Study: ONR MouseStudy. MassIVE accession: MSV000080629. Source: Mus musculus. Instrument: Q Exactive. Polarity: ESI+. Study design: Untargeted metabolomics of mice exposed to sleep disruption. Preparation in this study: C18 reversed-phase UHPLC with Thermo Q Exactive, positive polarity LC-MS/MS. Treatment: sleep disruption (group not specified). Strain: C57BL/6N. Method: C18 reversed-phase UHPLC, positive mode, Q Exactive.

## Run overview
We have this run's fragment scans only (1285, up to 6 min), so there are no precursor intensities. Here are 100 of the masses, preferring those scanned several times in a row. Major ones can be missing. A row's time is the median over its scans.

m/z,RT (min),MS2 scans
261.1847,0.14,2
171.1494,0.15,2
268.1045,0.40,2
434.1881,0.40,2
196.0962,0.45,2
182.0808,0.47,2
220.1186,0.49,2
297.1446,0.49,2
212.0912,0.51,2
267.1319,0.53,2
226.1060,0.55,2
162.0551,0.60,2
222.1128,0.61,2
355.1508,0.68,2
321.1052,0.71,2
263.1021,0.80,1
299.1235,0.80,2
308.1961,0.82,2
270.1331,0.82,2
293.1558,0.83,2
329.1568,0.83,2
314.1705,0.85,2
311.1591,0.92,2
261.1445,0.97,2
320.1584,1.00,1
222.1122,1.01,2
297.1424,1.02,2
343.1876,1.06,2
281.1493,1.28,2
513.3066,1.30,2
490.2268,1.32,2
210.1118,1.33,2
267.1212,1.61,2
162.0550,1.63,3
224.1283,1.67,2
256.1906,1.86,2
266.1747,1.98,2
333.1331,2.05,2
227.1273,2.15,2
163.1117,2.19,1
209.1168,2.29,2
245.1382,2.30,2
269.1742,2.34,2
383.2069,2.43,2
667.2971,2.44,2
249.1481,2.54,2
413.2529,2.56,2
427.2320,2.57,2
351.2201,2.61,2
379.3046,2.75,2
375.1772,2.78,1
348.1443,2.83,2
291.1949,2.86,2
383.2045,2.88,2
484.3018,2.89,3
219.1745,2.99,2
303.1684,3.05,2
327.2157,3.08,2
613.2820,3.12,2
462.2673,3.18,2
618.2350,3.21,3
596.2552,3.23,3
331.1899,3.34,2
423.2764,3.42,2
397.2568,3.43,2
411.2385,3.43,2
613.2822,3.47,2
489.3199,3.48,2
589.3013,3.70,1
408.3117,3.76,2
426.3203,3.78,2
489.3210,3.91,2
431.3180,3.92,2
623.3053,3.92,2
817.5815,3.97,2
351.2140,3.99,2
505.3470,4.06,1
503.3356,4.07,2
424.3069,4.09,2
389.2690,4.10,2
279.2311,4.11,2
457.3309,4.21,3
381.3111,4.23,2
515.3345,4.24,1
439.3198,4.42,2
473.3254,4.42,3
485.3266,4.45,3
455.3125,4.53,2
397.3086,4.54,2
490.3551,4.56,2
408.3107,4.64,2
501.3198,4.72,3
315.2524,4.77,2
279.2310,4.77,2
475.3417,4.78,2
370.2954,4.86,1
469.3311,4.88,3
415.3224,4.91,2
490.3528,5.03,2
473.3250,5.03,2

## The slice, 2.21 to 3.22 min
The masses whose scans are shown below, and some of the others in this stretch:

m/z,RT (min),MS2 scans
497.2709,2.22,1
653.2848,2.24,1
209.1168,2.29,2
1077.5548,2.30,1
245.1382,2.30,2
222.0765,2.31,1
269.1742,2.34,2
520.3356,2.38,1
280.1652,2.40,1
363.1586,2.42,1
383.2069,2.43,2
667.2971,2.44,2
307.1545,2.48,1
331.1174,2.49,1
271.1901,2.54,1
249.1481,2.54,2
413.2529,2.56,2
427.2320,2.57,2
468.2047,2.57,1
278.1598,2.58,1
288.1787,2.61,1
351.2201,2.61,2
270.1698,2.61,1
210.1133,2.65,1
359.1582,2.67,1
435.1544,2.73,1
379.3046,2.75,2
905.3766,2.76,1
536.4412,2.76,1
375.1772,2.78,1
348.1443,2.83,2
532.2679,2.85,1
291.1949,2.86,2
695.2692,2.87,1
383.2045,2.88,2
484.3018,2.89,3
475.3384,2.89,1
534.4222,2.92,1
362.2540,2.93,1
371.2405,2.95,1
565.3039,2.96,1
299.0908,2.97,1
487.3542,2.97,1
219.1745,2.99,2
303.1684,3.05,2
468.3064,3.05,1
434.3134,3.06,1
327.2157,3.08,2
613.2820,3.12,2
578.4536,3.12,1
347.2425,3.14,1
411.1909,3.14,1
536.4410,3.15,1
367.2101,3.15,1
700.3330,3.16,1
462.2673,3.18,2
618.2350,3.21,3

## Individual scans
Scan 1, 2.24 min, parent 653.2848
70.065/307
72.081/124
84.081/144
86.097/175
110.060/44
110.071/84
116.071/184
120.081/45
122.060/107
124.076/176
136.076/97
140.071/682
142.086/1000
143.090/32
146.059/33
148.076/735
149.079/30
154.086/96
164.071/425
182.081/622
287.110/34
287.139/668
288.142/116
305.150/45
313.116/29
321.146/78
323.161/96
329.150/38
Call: Assigned product ions: 287.139 C16H19N2O3+, 148.076 C9H10NO+, 142.086 C7H12NO2+, 140.071 C7H10NO2+. Best ion formula, uncertain: C33H41N4O10+.

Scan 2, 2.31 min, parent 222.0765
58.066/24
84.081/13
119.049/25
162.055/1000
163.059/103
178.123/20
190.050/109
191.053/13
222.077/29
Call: Assigned ions: 190.050 C10H8NO3+, 162.055 C9H8NO2+. Likely formula C11H11NO4 ([M+H]+, ion C11H12NO4+).
Structure candidates for C11H11NO4 [M+H]+, most likely first:
  Methyl 5-hydroxyoxindole-3-acetate, COC(=O)CC1C(=O)Nc2ccc(O)cc21: 12%
  not listed: 88%

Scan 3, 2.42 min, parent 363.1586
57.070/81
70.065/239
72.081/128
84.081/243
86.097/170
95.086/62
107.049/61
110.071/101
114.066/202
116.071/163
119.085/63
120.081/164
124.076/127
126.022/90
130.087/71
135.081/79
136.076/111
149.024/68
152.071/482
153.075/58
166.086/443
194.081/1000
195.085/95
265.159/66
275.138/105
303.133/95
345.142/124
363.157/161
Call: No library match. Formula: undetermined. Small ions: 120.081 C8H10N+, 116.071 C5H10NO2+, 86.097 C5H12N+, 84.081 C5H10N+, 70.065 C4H8N+. Commonly read as 120.081 (phenylalanine immonium), 86.097 (leucine or isoleucine immonium), 84.081 (lysine or pipecolate immonium), though other structures fit.

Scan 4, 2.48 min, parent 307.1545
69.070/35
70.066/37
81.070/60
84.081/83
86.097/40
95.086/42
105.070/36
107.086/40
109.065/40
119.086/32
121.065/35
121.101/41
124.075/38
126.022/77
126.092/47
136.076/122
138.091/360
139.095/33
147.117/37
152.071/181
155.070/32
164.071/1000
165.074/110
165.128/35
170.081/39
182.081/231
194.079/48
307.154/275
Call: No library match. Formula: undetermined. Small ions: 84.081 C5H10N+, 81.070 C6H9+.

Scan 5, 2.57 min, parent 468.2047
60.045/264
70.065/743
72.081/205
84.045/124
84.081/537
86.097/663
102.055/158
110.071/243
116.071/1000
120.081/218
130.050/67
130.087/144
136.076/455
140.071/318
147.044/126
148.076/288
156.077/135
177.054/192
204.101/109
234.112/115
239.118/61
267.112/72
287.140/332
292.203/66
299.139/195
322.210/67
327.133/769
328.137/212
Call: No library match. Formula: undetermined. Small ions: 116.071 C5H10NO2+, 86.097 C5H12N+, 84.081 C5H10N+, 70.065 C4H8N+, 60.045 C2H6NO+. Commonly read as 86.097 (leucine or isoleucine immonium), 84.081 (lysine or pipecolate immonium), 70.065 (proline immonium), though other structures fit.

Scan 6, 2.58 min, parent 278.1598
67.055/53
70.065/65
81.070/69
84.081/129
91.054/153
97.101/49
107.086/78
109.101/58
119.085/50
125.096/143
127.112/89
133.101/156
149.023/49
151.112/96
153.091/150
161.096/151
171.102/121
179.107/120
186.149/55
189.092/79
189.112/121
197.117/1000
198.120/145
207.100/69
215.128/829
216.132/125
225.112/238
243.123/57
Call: Assigned product ions: 215.128 C11H19O4+, 197.117 C11H17O3+. Likely formula C12H20O6 ([M+NH4]+, ion C12H24NO6+).
Structure candidates for C12H20O6 [M+NH4]+, most likely first:
  O=C(O)CCCCCCCC(=O)CC(O)C(=O)O (in silico): 14%
  8-[(2S,4S)-2,4-dihydroxy-3-oxooxolan-2-yl]octanoic acid, O=C(O)CCCCCCCC1(O)OCC(O)C1=O: 9%
  not listed: 77%

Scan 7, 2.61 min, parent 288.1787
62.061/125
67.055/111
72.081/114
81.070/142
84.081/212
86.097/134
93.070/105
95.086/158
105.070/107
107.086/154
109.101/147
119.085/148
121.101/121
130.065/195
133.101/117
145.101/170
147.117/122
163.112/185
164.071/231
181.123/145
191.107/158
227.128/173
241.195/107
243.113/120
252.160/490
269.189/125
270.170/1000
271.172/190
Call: Peaks explained: 270.170 C14H24NO4+, 252.160 C14H22NO3+, 227.128 C12H19O4+, 163.112 C11H15O+, 130.065 C9H8N+, 84.081 C5H10N+. Likely formula C14H25NO5 ([M+H]+, ion C14H26NO5+).
Structure candidates for C14H25NO5 [M+H]+, most likely first:
  O=C(O)CCCCCCCC(=O)CCC(=O)NCCO: 31%
  not listed: 69%

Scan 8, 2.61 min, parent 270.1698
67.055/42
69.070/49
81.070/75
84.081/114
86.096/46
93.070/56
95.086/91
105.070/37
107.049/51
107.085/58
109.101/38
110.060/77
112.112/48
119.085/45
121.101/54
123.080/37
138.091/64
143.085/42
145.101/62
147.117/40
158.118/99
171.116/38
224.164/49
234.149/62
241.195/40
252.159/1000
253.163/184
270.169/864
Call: Comes out with scan 7, and together they fit one molecule, C14H25NO5, as [M+H]+ there and [M+H-H2O]+ here. That would make the ion C14H24NO4+.

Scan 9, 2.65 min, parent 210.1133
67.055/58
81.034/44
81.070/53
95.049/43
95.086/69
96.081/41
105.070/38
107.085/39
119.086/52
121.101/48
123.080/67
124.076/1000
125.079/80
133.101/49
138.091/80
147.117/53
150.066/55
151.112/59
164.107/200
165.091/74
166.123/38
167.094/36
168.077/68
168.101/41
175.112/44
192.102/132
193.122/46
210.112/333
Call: Assigned ions: 192.102 C11H14NO2+, 165.091 C10H13O2+, 164.107 C10H14NO+, 138.091 C8H12NO+, 124.076 C7H10NO+, 95.086 C7H11+. Likely formula C11H15NO3 ([M+H]+, ion C11H16NO3+).

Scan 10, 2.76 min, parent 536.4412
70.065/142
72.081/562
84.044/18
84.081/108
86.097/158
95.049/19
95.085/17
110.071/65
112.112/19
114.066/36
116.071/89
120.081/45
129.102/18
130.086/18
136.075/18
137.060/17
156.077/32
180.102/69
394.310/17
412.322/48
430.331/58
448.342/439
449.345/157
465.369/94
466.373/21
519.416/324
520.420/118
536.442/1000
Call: Best ion formula, uncertain: C31H58N3O4+.

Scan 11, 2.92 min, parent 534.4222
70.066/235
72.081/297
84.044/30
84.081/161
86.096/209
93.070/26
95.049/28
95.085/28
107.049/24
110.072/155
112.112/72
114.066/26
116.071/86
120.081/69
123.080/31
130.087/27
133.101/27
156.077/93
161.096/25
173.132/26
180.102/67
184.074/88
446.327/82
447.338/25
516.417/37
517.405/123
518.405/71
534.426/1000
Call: Assigned product ions: 86.096 C5H12N+, 84.081 C5H10N+, 72.081 C4H10N+, 70.066 C4H8N+. Likely formula C31H55N3O4 ([M+H]+, ion C31H56N3O4+). Class: Steroids and steroid derivatives.
Structure candidates for C31H55N3O4 [M+H]+, most likely first:
  CC(CCC(=O)NCCCNCCCCN)C1CCC2C3C(=O)C(O)C4CC(O)CCC4(C)C3CCC12C (in silico): 13%
  not listed: 87%

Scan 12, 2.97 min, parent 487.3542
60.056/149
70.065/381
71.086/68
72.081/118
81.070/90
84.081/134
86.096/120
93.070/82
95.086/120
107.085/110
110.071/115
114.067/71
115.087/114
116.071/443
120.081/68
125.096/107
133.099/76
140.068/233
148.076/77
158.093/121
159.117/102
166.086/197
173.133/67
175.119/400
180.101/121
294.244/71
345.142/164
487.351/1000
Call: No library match. Formula: undetermined. Small ions: 116.071 C5H10NO2+, 95.086 C7H11+, 86.096 C5H12N+, 84.081 C5H10N+, 70.065 C4H8N+. Commonly read as 86.096 (leucine or isoleucine immonium), 84.081 (lysine or pipecolate immonium), 70.065 (proline immonium), though other structures fit.

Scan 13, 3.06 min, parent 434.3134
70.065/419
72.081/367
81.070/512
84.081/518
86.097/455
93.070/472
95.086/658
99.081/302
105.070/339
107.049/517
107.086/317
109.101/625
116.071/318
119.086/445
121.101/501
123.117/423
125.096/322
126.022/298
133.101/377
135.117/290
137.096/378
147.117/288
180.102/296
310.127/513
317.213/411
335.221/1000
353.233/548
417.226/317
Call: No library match. Ranked ion formulas (unconfirmed): C22H44NO7+, score 0.21. Small ions: 109.101 C8H13+, 95.086 C7H11+, 93.070 C7H9+, 84.081 C5H10N+, 81.070 C6H9+. Commonly read as 84.081 (lysine or pipecolate immonium), though other structures fit.

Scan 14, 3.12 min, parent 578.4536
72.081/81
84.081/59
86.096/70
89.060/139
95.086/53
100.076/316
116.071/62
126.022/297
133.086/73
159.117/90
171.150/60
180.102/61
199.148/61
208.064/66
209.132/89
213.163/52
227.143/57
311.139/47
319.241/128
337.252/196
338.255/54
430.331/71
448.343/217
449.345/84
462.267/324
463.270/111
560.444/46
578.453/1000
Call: Assigned product ions: 448.343 C27H46NO4+, 159.117 C12H15+, 100.076 C5H10NO+. Composition C33H60N3O5+; not identified further.

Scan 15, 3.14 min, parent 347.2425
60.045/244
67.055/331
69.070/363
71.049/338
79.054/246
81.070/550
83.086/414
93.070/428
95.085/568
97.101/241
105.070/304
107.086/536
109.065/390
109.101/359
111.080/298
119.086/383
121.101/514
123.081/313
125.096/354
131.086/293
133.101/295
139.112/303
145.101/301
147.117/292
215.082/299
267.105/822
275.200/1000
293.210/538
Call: Peaks explained: 275.200 C18H27O2+, 95.085 C7H11+, 81.070 C6H9+. Tentatively the lipid FA 18:1;O4 (C18H34O6, [M+H]+).

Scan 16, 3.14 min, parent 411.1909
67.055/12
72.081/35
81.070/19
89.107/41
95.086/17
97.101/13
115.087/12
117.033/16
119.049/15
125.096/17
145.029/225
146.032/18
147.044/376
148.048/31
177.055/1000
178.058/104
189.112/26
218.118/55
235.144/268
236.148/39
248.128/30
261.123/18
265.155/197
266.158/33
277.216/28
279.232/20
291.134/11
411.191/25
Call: Likely COc1cc(C=CC(=O)NCCCCNC(=O)C=Cc2ccc(O)cc2)ccc1O (C23H26N2O5, [M+H]+).
Structure candidates for C23H26N2O5 [M+H]+, most likely first:
  COc1cc(C=CC(=O)NCCCCNC(=O)C=Cc2ccc(O)cc2)ccc1O: 72%
  Coumaroyl feruloylputrescine, COc1cc(C=CC(=O)N(CCCCN)C(=O)C=Cc2ccc(O)cc2)ccc1O: 4%
  not listed: 24%

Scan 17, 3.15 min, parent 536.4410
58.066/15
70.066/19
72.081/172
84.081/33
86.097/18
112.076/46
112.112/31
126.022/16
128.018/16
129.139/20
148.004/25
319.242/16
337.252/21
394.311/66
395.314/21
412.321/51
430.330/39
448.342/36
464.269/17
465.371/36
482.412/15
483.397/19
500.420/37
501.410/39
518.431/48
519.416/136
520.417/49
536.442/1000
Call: Fragment formulas: 519.416 C31H55N2O4+, 518.431 C31H56N3O3+, 500.420 C31H54N3O2+, 448.342 C27H46NO4+, 112.076 C6H10NO+, 72.081 C4H10N+. Likely formula C31H57N3O4 ([M+H]+, ion C31H58N3O4+). Class: Steroids and steroid derivatives.

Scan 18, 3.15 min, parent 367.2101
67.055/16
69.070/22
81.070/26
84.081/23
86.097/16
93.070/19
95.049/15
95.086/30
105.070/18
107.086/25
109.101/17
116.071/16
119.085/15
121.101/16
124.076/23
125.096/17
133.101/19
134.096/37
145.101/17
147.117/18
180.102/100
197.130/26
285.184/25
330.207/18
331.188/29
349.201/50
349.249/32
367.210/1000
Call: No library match. Formula: undetermined. Neutral losses: H2O to 349.201, 2 H2O to 331.188. Small ions: 134.096 C9H12N+, 107.086 C8H11+, 95.086 C7H11+, 84.081 C5H10N+, 81.070 C6H9+. Commonly read as 84.081 (lysine or pipecolate immonium), though other structures fit.

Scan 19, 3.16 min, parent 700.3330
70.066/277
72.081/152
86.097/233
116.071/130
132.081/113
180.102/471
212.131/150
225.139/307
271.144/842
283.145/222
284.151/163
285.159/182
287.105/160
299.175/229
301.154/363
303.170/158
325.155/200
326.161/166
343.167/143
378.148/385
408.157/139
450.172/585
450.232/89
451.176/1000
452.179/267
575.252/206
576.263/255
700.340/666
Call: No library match. Formula: undetermined. Small ions: 132.081 C9H10N+, 116.071 C5H10NO2+, 86.097 C5H12N+, 72.081 C4H10N+, 70.066 C4H8N+. Commonly read as 86.097 (leucine or isoleucine immonium), 70.066 (proline immonium), though other structures fit.

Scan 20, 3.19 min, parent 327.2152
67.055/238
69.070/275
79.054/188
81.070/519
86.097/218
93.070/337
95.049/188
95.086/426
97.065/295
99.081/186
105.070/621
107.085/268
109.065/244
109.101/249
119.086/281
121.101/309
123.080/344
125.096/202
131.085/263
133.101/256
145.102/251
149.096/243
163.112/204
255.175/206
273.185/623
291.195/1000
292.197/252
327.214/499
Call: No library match. Formula: undetermined. Neutral losses: 2 H2O to 291.195, 3 H2O to 273.185. Small ions: 119.086 C9H11+, 105.070 C8H9+, 95.086 C7H11+, 93.070 C7H9+, 81.070 C6H9+.

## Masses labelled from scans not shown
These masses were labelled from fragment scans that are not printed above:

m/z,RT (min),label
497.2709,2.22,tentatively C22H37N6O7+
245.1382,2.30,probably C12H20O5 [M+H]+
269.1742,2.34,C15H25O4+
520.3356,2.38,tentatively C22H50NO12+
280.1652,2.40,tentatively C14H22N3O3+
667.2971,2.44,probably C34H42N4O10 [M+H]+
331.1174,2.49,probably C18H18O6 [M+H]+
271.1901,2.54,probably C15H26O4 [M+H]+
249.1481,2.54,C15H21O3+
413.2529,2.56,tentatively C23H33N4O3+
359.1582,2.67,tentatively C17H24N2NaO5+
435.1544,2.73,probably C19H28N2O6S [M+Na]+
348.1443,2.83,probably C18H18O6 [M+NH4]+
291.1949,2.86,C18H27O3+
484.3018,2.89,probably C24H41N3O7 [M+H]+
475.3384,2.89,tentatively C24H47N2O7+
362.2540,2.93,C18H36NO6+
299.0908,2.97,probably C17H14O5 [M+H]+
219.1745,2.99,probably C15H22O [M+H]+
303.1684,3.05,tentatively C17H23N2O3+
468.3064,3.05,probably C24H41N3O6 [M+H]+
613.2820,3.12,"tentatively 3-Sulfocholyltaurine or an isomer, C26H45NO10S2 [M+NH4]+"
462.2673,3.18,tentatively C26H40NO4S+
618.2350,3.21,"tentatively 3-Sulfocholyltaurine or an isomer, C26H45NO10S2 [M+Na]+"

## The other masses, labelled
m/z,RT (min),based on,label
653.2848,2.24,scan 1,tentatively C33H41N4O10+
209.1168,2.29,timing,probably [M+H-2H2O]+ of the molecule that gives 245.1382 (C12H20O5)
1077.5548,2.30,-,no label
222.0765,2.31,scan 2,probably C11H11NO4 [M+H]+
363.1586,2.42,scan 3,no label
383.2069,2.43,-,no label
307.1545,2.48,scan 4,no label
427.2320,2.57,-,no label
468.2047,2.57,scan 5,no label
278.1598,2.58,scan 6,probably C12H20O6 [M+NH4]+
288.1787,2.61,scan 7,probably C14H25NO5 [M+H]+
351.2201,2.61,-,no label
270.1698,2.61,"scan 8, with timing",probably [M+H-H2O]+ of the molecule that gives 288.1787 (C14H25NO5)
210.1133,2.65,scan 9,probably C11H15NO3 [M+H]+
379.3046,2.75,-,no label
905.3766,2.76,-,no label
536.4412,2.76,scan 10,tentatively C31H58N3O4+
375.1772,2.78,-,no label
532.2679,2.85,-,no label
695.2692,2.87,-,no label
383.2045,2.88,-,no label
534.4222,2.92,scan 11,probably C31H55N3O4 [M+H]+
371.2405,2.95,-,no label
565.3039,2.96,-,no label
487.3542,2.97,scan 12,no label
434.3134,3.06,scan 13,no label
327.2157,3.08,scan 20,no label
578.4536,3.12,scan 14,C33H60N3O5+
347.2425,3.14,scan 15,"tentatively FA 18:1;O4, C18H34O6 [M+H]+"
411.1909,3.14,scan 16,"likely COc1cc(C=CC(=O)NCCCCNC(=O)C=Cc2ccc(O)cc2)ccc1O, C23H26N2O5 [M+H]+"
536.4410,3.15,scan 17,probably C31H57N3O4 [M+H]+
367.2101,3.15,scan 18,no label
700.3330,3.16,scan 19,no label

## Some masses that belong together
- At 2.30 min, 2 masses probably come from one molecule, C12H20O5: 245.1382 [M+H]+ and 209.1168 [M+H-2H2O]+.
- At 2.61 min, 2 masses probably come from one molecule, C14H25NO5: 288.1787 [M+H]+ and 270.1698 [M+H-H2O]+.